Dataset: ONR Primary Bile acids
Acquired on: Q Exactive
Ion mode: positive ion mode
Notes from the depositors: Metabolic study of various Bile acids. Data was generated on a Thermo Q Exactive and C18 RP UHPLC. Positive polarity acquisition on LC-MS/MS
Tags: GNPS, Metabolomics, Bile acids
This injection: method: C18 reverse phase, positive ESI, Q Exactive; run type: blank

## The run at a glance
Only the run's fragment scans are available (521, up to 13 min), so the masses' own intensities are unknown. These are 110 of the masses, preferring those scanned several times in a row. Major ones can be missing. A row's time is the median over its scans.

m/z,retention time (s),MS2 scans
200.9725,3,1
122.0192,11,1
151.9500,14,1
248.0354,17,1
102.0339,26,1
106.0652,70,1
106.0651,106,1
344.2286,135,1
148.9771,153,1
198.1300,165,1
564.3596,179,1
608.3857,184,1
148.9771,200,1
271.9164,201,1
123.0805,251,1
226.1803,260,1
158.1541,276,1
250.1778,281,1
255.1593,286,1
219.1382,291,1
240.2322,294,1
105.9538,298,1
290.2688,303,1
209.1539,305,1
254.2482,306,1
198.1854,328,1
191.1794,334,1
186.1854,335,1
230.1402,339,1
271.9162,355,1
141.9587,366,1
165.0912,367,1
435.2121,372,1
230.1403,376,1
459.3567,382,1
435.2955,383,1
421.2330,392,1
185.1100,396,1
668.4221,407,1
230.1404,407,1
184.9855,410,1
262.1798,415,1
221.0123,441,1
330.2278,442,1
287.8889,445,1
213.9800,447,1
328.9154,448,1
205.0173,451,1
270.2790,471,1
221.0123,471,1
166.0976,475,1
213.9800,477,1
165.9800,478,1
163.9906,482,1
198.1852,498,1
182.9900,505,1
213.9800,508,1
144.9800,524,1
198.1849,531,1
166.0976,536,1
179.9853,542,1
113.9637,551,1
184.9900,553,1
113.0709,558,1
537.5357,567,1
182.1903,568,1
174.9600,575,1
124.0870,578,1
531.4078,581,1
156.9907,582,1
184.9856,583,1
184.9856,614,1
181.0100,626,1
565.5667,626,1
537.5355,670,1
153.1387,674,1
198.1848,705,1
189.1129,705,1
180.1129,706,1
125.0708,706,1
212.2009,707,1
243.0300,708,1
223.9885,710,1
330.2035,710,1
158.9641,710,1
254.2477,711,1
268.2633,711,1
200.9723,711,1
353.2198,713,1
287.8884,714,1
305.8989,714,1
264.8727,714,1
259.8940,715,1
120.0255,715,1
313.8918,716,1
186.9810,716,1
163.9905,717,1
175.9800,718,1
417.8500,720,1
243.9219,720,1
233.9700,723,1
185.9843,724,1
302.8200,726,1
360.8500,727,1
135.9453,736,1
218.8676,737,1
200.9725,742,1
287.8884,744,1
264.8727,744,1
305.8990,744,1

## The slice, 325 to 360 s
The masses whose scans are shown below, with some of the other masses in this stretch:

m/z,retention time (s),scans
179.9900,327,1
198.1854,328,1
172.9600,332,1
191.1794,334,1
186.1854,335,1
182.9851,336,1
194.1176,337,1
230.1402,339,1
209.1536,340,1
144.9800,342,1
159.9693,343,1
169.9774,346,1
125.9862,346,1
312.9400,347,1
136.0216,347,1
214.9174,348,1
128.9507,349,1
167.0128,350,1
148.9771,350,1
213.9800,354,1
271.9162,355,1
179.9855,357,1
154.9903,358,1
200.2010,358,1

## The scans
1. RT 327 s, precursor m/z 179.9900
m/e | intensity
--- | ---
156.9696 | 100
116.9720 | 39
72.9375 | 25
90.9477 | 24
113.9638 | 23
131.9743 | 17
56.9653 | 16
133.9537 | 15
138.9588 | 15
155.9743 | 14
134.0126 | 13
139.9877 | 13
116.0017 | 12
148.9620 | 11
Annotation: Reads as inorganic or metal-containing ion.

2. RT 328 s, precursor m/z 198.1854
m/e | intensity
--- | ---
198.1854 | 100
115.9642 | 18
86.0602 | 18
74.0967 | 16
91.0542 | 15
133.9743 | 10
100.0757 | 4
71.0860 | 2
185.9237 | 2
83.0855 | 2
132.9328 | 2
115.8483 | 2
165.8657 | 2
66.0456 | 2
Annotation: Ion formula probably C12H24NO+.
Assigned peaks: m/z 71.0860 C5H11+ (C7H13NO lost); m/z 74.0967 C4H12N+ (C8H12O lost); m/z 83.0855 C6H11+ (C6H13NO lost); m/z 86.0602 C4H8NO+ (C8H16 lost); m/z 91.0542 C7H7+; m/z 100.0757 C5H10NO+ (C7H14 lost); m/z 198.1854 C12H24NO+ (precursor)

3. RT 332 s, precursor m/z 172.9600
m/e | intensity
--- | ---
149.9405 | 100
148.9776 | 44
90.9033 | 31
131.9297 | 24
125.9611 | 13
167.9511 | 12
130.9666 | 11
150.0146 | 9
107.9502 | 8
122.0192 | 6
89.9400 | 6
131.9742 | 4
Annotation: Reads as inorganic or metal-containing ion.

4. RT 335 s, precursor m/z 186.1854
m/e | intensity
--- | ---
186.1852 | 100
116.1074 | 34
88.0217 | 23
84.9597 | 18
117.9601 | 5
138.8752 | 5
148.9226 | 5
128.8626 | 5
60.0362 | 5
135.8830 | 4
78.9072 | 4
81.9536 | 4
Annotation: C11H24NO+; most likely C11H23NO as [M+H]+. No structure assigned.

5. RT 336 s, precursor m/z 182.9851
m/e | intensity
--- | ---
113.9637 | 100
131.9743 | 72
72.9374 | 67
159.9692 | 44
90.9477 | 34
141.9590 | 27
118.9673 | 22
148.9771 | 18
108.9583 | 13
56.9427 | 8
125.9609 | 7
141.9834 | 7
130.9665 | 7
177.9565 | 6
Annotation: Reads as inorganic or metal-containing ion.

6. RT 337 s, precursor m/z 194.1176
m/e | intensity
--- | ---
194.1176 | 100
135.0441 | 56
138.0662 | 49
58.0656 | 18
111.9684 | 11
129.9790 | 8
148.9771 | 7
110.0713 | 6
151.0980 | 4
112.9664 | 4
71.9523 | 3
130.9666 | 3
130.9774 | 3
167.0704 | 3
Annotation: C11H16NO2+; most likely C11H15NO2 as [M+H]+. No structure assigned.

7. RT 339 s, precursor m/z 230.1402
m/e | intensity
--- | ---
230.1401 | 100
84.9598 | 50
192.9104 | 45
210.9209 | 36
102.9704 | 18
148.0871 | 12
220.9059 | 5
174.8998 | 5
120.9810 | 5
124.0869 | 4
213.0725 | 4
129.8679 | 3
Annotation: Ion formula probably C12H16N5+. Much of the strong signal is not assigned to this ion.

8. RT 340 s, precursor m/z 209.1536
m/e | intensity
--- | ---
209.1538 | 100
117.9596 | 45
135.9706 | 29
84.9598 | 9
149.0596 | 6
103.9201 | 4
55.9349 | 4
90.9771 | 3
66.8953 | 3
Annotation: Reads as inorganic or metal-containing ion.

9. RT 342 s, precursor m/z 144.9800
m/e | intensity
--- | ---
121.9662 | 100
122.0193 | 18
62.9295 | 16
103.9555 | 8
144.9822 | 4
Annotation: Reads as inorganic or metal-containing ion.

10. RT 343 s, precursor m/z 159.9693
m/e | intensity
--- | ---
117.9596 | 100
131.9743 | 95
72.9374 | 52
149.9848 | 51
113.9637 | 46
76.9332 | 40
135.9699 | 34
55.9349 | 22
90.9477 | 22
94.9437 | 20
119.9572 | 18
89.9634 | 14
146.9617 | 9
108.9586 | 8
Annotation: Reads as inorganic or metal-containing ion.

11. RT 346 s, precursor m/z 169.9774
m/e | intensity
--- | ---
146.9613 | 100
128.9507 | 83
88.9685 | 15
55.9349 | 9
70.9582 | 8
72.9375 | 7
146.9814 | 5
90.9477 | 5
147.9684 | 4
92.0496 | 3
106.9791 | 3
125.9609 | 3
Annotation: Reads as inorganic or metal-containing ion.

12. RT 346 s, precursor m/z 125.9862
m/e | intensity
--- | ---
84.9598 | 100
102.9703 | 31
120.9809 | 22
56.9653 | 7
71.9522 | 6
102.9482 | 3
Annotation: Reads as inorganic or metal-containing ion.

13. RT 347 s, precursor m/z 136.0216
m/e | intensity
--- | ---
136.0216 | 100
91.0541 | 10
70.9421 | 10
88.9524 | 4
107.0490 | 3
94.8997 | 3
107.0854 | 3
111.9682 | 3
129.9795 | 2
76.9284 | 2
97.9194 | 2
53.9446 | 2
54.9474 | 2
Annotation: No confident match or formula.

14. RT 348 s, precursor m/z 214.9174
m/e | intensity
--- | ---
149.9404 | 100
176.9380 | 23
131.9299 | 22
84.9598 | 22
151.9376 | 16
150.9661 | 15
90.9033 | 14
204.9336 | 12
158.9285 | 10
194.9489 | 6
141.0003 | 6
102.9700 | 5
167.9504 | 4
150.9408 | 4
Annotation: Reads as inorganic or metal-containing ion.

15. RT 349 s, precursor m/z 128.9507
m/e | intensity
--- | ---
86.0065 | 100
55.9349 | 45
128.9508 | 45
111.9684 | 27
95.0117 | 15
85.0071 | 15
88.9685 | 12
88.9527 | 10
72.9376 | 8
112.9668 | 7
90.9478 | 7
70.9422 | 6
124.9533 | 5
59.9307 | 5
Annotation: Reads as inorganic or metal-containing ion.

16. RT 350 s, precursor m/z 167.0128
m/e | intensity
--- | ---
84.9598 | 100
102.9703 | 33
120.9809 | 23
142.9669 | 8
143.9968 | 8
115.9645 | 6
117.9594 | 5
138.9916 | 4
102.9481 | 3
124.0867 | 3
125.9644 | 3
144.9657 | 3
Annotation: Reads as inorganic or metal-containing ion.

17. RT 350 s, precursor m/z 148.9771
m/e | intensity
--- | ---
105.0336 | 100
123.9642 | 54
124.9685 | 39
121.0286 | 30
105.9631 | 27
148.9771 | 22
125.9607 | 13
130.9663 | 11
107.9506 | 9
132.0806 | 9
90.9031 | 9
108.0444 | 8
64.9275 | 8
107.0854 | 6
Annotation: Reads as inorganic or metal-containing ion.

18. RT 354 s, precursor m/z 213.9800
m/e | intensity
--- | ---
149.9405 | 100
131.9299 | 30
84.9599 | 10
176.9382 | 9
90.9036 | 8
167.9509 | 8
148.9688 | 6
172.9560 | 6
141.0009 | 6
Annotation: Reads as inorganic or metal-containing ion.

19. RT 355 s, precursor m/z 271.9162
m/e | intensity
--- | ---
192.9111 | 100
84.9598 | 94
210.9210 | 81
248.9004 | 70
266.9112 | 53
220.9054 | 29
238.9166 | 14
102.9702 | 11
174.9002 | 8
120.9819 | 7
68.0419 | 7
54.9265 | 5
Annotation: Reads as inorganic or metal-containing ion.

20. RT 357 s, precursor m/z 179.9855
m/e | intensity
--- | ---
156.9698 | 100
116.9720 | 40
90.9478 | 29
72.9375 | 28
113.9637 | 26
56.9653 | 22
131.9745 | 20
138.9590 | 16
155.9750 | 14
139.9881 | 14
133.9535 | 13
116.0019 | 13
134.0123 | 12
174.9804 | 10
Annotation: Probably not a sample metabolite as such: iron adduct ion, FeC5H6N3O+.

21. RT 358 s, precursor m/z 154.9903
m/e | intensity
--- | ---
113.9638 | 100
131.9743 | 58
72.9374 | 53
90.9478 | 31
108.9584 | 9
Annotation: Reads as inorganic or metal-containing ion.

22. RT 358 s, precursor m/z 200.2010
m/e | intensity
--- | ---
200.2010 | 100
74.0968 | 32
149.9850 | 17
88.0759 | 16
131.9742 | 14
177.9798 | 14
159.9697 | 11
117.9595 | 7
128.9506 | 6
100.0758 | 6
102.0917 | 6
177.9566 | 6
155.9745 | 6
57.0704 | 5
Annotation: C12H26NO+; most likely C12H25NO as [M+H]+. No structure assigned.

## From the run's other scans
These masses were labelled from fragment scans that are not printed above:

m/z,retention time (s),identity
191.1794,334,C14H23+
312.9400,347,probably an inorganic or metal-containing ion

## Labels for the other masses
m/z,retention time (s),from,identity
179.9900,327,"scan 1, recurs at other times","probably an inorganic or metal-containing ion (perhaps background, or a peak's tail)"
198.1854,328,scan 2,tentatively C12H24NO+
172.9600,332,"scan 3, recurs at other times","probably an inorganic or metal-containing ion (perhaps background, or a peak's tail)"
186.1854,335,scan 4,probably C11H23NO [M+H]+
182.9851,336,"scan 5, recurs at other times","probably an inorganic or metal-containing ion (perhaps background, or a peak's tail)"
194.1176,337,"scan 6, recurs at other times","probably C11H15NO2 [M+H]+ (perhaps background, or a peak's tail)"
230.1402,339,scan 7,tentatively C12H16N5+ (the spectrum may be mixed)
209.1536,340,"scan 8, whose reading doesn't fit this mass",no label
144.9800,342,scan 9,probably an inorganic or metal-containing ion
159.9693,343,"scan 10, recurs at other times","probably an inorganic or metal-containing ion (perhaps background, or a peak's tail)"
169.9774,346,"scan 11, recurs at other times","probably an inorganic or metal-containing ion (perhaps background, or a peak's tail)"
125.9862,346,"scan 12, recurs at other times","probably an inorganic or metal-containing ion (perhaps background, or a peak's tail)"
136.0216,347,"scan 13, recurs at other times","no label (perhaps background, or a peak's tail)"
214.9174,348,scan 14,probably an inorganic or metal-containing ion
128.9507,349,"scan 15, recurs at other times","probably an inorganic or metal-containing ion (perhaps background, or a peak's tail)"
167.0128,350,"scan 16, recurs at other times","probably an inorganic or metal-containing ion (perhaps background, or a peak's tail)"
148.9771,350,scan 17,probably an inorganic or metal-containing ion
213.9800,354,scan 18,probably an inorganic or metal-containing ion
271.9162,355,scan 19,probably an inorganic or metal-containing ion
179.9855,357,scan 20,probably an iron adduct ion
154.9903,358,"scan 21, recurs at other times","probably an inorganic or metal-containing ion (perhaps background, or a peak's tail)"
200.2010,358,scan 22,probably C12H25NO [M+H]+